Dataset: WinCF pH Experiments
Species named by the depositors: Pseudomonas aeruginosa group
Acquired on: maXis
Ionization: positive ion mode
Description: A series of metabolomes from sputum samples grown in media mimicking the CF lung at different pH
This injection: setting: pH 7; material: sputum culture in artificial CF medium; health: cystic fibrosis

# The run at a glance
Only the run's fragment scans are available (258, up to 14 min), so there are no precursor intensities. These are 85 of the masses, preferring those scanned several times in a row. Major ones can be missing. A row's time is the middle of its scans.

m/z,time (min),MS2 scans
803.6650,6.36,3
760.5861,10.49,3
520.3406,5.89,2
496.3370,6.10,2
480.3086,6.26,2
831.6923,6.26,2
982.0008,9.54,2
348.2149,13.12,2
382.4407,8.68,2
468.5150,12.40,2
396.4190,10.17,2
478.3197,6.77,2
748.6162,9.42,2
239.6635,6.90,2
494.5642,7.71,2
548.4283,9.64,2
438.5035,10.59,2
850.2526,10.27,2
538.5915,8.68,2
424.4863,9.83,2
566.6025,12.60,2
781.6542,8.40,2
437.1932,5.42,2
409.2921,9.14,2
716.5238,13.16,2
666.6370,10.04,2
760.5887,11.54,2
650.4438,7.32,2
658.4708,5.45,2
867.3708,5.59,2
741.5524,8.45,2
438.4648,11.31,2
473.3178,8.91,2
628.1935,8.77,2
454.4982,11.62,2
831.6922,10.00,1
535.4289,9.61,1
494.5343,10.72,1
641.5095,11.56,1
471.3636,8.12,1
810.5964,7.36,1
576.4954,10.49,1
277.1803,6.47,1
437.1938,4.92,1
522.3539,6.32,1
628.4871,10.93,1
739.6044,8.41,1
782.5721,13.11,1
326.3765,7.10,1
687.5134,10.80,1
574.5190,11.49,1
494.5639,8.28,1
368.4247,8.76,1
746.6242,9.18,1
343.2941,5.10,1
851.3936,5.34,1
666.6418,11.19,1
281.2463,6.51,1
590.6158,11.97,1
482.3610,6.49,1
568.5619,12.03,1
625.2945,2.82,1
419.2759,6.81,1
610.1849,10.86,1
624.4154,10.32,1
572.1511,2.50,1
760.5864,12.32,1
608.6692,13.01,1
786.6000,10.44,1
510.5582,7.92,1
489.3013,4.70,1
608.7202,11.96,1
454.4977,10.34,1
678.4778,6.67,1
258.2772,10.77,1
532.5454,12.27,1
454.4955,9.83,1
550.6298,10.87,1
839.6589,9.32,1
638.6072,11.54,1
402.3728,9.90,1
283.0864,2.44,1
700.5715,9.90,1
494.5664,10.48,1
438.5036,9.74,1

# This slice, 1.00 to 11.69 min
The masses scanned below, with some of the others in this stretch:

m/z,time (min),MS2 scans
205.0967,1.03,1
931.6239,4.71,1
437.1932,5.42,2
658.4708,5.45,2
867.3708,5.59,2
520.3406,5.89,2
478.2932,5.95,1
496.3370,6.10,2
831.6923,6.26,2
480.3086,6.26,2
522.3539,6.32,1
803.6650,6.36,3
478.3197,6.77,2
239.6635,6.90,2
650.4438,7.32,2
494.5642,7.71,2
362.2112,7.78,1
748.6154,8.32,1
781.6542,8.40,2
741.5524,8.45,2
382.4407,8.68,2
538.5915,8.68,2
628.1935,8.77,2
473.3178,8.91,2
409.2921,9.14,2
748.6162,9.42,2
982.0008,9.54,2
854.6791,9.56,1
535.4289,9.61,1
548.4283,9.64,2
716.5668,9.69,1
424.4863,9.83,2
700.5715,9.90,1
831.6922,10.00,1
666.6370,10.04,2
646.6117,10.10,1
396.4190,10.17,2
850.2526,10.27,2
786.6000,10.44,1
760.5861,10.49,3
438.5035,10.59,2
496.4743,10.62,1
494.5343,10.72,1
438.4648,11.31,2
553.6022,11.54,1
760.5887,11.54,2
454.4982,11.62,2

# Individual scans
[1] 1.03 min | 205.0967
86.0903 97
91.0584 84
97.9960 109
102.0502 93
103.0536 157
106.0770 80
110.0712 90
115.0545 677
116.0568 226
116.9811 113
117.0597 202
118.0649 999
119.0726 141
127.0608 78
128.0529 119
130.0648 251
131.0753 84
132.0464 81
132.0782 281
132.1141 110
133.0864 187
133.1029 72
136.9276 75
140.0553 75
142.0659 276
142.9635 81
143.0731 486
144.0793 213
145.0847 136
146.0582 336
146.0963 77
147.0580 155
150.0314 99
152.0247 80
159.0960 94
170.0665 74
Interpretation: Tentatively Tryptophan, NC(Cc1c[nH]c2ccccc12)C(=O)O (C11H12N2O2, [M+H]+). This scan alone may not settle the call. Confidence 0.67.
Peak assignments:
  103.0536 C8H7+ (loss of C3H6N2O2)
  115.0545 C9H7+ (loss of C2H6N2O2)
  118.0649 C8H8N+ (loss of C3H5NO2)
  119.0726 C8H9N+•
  130.0648 C9H8N+ (loss of C2H5NO2)
  142.0659 C10H8N+ (loss of CH5NO2)
  143.0731 C10H9N+•
  146.0963 C10H12N+ (loss of CHNO2)
Chance of each structure for C11H12N2O2 [M+H]+:
  0.67 Tryptophan, NC(Cc1c[nH]c2ccccc12)C(=O)O
  0.33 something else

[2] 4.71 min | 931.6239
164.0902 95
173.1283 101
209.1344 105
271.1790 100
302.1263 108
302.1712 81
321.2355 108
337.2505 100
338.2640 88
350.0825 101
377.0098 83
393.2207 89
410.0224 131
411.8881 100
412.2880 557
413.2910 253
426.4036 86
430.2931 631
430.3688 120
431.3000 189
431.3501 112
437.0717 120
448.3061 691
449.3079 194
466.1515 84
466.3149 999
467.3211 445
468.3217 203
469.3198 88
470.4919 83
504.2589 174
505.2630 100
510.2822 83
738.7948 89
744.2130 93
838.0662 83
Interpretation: The ion is C52H87N2O12+. Confidence 1.00.
Peak assignments:
  173.1283 C8H17N2O2+
  271.1790 C17H23N2O+
  302.1263 C16H18N2O4+•
  337.2505 C24H33O+
  350.0825 C23H12NO3+
  412.2880 C19H42NO8+
  430.2931 C26H40NO4+
  430.3688 C28H48NO2+
  431.3000 C23H43O7+
  448.3061 C26H42NO5+
  466.3149 C26H44NO6+
  469.3198 C32H41N2O+
  470.4919 C30H64NO2+
  504.2589 C27H38NO8+
  510.2822 C30H40NO6+

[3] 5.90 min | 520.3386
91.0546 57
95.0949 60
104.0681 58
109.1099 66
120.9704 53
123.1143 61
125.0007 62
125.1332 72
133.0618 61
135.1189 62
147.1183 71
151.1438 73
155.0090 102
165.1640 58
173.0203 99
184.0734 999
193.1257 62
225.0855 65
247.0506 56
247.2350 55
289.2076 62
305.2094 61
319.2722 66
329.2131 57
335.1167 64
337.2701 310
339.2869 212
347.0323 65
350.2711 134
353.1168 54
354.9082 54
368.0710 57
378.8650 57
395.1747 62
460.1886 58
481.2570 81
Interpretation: The ion is C26H51NO7P+. Confidence 0.95.
Peak assignments:
  91.0546 C7H7+
  125.0007 C2H6O4P+
  125.1332 C9H17+
  165.1640 C12H21+
  173.0203 C3H10O6P+
  184.0734 C5H15NO4P+
  247.0506 C13H12O3P+
  339.2869 C21H39O3+ (loss of C5H12NO4P)

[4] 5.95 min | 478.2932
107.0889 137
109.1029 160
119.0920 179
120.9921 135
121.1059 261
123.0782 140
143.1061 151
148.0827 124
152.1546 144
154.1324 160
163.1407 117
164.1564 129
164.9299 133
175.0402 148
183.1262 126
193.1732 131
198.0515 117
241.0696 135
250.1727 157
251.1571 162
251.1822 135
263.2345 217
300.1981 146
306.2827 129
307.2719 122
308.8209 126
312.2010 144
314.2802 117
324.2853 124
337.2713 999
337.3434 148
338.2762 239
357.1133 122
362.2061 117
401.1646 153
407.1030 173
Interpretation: Level 3: LPE 18:2 | C23H44NO7P | [M+H]+.
Peak assignments:
  143.1061 C8H15O2+
  198.0515 C5H13NO5P+
  337.2713 C21H37O3+ (loss of C2H8NO4P)

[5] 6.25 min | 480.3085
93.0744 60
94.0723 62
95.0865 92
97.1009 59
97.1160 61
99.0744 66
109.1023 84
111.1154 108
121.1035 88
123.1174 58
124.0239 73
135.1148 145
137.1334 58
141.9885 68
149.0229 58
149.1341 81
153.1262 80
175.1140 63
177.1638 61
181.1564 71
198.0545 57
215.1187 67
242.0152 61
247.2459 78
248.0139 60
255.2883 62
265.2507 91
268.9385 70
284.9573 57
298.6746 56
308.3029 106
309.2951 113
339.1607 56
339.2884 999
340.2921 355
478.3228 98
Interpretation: [M+H]+ of LPE 18:1, C23H46NO7P (rule-based lipid annotation).
Peak assignments:
  97.1009 C7H13+
  123.1174 C9H15+
  149.0229 C8H5O3+
  153.1262 C10H17O+
  177.1638 C13H21+
  265.2507 C18H33O+
  339.2884 C21H39O3+ (loss of C2H8NO4P)

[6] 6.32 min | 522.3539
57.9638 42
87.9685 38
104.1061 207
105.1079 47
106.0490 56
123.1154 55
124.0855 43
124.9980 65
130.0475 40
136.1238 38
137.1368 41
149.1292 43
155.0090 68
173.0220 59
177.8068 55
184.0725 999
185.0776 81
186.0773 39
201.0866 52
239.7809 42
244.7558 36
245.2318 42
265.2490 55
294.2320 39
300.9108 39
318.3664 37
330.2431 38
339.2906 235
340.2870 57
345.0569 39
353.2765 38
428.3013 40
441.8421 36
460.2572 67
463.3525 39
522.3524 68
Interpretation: Level 3: LPC 18:1 | C26H52NO7P | [M+H]+.
Peak assignments:
  104.1061 C5H14NO+
  106.0490 C3H8NO3+
  184.0725 C5H15NO4P+
  339.2906 C21H39O3+ (loss of C5H14NO4P)
  522.3524 C26H53NO7P+ (precursor)

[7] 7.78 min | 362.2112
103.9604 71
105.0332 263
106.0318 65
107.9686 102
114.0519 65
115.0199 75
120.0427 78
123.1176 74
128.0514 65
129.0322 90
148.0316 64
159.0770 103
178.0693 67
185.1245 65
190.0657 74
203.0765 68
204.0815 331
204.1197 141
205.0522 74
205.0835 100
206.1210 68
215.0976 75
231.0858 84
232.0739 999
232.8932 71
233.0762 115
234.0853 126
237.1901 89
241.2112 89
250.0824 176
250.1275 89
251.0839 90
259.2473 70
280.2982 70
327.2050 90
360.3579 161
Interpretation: Tentatively Octocrylene, CCCCC(CC)COC(=O)C(C#N)=C(c1ccccc1)c1ccccc1 (C24H27NO2, [M+H]+). Confidence 0.62.
Peak assignments:
  105.0332 C7H5O+
  123.1176 C9H15+
  190.0657 C14H8N+ (loss of C10H20O2)
  204.0815 C15H10N+ (loss of C9H18O2)
  232.0739 C16H10NO+ (loss of C8H18O)
Chance of each structure for C24H27NO2 [M+H]+:
  0.62 Octocrylene, CCCCC(CC)COC(=O)C(C#N)=C(c1ccccc1)c1ccccc1
  0.38 something else

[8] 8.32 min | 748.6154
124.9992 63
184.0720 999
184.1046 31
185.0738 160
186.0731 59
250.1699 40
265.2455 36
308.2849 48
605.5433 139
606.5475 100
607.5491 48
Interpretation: Ion C42H87NO7P+, likely [M+H]+ of C42H86NO7P; structure open. Confidence 0.90. Class: Glycerophospholipids.
Peak assignments:
  124.9992 C2H6O4P+
  184.0720 C5H15NO4P+

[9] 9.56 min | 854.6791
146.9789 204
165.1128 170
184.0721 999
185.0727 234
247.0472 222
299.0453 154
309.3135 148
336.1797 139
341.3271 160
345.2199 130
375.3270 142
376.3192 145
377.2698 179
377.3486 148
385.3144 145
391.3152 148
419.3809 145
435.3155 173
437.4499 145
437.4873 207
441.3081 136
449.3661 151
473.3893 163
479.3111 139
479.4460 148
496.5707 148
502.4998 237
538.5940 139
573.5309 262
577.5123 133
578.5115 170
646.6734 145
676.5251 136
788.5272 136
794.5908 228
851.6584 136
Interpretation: Tentative composition C49H94N2O7P+.

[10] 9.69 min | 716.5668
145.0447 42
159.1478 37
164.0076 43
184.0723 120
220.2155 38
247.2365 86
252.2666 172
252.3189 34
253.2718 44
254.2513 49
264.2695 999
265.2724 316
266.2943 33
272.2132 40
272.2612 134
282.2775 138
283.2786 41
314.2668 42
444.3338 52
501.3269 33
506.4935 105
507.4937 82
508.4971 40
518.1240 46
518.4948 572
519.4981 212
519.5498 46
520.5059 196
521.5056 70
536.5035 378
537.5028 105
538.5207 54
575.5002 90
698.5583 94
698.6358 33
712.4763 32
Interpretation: Ion C40H78NO9+, likely [M+H]+ of C40H77NO9; structure open. Confidence 0.97.
Peak assignments:
  252.2666 C17H34N+
  264.2695 C18H34N+
  282.2775 C18H36NO+
  314.2668 C18H36NO3+
  444.3338 C24H46NO6+
  506.4935 C33H64NO2+
  507.4937 C37H63+
  518.4948 C34H64NO2+ (loss of C6H14O7)
  519.5498 C36H71O+ (loss of C4H7NO8)
  520.5059 C34H66NO2+ (loss of C6H12O7)
  536.5035 C34H66NO3+ (loss of C6H12O6)
  537.5028 C38H65O+
  538.5207 C34H68NO3+ (loss of C6H10O6)
  575.5002 C37H67O4+
  698.5583 C40H76NO8+ (loss of H2O)

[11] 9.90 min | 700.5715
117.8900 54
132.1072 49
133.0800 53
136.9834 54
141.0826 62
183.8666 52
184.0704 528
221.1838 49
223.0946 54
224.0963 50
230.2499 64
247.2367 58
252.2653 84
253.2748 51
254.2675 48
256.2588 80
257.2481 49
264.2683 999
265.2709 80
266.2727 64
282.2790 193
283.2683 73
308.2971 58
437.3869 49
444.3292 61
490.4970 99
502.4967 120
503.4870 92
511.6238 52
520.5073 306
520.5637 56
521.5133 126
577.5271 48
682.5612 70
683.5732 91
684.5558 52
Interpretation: The fragments point to hexosylceramide: HexCer 18:1;O2/16:0, C40H77NO8, [M+H]+.
Peak assignments:
  257.2481 C16H33O2+
  264.2683 C18H34N+
  282.2790 C18H36NO+
  444.3292 C24H46NO6+
  490.4970 C33H64NO+
  502.4967 C34H64NO+ (loss of C6H14O7)
  520.5073 C34H66NO2+ (loss of C6H12O6)
  682.5612 C40H76NO7+ (loss of H2O)

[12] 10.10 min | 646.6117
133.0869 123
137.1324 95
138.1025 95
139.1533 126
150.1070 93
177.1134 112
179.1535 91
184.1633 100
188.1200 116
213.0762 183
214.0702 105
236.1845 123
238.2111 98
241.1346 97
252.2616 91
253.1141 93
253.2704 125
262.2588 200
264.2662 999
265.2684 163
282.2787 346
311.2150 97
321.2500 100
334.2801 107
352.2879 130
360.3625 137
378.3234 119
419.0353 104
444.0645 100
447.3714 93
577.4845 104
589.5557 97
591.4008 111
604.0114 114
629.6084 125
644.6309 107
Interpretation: Lipid: Cer 18:1;O2/24:2 (C42H79NO3, [M+H]+).
Peak assignments:
  137.1324 C10H17+
  188.1200 C13H16O+•
  282.2787 C18H36NO+
  360.3625 C25H46N+
  589.5557 C39H73O3+ (loss of C3H7N)
  629.6084 C42H79NO2+•

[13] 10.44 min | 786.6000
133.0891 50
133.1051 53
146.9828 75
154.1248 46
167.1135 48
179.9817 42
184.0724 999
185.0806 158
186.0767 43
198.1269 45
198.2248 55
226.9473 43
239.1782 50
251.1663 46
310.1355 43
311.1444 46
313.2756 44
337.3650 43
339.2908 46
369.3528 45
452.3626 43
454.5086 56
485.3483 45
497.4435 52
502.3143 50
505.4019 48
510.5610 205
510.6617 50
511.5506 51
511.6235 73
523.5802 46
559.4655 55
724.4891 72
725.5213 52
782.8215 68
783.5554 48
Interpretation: The ion is C44H85NO8P+. Confidence 1.00.
Peak assignments:
  184.0724 C5H15NO4P+
  185.0806 C9H13O4+
  198.1269 C14H16N+
  339.2908 C21H39O3+
  369.3528 C27H45+
  505.4019 C28H58O5P+
  510.5610 C34H72NO+
  523.5802 C36H75O+

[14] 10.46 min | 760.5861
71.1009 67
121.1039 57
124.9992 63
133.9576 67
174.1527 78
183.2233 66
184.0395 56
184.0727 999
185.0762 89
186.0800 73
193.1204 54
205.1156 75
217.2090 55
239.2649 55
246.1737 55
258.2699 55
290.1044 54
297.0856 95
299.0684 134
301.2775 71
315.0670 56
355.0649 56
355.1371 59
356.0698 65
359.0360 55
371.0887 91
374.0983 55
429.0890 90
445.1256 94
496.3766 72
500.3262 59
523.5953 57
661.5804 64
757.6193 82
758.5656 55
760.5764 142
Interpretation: Fragments are those of a phosphatidylcholine. Mass fits PC 34:1, C42H82NO8P, as [M+H]+.
Peak assignments:
  124.9992 C2H6O4P+
  184.0395 C11H6NO2+
  184.0727 C5H15NO4P+
  496.3766 C25H55NO6P+
  760.5764 C42H83NO8P+ (precursor)

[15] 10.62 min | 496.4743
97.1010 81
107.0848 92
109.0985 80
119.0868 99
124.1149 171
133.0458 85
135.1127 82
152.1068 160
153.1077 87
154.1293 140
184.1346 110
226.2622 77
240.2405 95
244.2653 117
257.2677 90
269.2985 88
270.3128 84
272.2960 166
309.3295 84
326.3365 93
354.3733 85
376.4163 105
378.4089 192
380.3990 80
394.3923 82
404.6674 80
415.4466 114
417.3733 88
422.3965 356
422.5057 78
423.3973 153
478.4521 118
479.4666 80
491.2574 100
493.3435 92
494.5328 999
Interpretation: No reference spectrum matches. Formula: undetermined. Fragments with one fitting formula: 107.0848 C8H11+, 97.1010 C7H13+.

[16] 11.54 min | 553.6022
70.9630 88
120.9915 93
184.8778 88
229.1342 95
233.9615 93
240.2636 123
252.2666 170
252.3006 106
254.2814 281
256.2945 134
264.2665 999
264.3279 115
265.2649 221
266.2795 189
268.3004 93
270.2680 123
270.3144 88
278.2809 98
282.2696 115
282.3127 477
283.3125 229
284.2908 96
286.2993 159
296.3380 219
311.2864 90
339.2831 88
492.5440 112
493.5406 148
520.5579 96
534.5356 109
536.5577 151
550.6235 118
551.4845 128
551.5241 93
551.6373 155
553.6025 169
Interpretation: Tentative composition C36H77N2O+. Another ion of the same compound would help confirm this.

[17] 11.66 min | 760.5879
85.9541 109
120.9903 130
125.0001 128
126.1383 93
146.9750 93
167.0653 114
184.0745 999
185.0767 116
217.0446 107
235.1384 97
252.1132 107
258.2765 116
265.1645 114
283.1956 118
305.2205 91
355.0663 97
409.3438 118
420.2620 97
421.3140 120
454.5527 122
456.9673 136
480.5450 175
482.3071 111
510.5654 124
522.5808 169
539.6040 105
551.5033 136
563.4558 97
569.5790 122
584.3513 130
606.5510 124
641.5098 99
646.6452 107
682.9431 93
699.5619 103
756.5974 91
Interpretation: [M+H]+ of PC 34:1, C42H82NO8P (rule-based lipid annotation).
Peak assignments:
  125.0001 C2H6O4P+
  551.5033 C35H67O4+

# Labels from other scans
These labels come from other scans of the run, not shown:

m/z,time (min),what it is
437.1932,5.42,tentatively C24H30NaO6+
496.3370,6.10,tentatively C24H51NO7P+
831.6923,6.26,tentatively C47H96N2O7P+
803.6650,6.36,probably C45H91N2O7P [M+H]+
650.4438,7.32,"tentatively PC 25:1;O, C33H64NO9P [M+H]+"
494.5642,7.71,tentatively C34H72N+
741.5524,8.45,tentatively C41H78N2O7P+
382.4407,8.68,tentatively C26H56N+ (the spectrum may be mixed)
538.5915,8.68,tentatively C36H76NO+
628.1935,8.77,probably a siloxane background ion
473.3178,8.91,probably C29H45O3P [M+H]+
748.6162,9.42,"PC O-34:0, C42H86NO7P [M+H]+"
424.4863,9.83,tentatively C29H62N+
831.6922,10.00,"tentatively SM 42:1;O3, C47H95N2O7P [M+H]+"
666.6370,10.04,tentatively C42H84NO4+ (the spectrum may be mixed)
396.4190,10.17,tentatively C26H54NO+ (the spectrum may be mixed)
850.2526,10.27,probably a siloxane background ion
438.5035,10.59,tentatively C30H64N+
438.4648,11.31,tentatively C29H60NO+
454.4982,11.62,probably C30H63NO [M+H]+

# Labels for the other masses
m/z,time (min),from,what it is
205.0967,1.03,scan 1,"tentatively Tryptophan, C11H12N2O2 [M+H]+"
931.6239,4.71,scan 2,C52H87N2O12+
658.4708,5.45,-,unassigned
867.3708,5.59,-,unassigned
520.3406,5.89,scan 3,C26H51NO7P+
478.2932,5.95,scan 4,"LPE 18:2, C23H44NO7P [M+H]+"
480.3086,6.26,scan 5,"LPE 18:1, C23H46NO7P [M+H]+"
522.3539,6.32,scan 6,"LPC 18:1, C26H52NO7P [M+H]+"
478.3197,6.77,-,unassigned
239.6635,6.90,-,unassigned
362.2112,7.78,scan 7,"tentatively Octocrylene, C24H27NO2 [M+H]+, usually a lab contaminant"
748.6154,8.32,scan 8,probably C42H86NO7P [M+H]+
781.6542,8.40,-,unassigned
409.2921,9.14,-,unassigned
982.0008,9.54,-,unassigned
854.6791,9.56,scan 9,perhaps an isotope peak of C49H94N2O7P+
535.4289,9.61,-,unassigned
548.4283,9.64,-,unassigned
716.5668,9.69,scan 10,probably C40H77NO9 [M+H]+
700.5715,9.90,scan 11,"HexCer 18:1;O2/16:0, C40H77NO8 [M+H]+"
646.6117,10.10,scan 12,"Cer 18:1;O2/24:2, C42H79NO3 [M+H]+"
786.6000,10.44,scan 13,C44H85NO8P+
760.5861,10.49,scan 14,"PC 34:1, C42H82NO8P [M+H]+"
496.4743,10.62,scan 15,unassigned
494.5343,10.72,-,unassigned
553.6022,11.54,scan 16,tentatively C36H77N2O+
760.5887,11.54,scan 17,"PC 34:1, C42H82NO8P [M+H]+"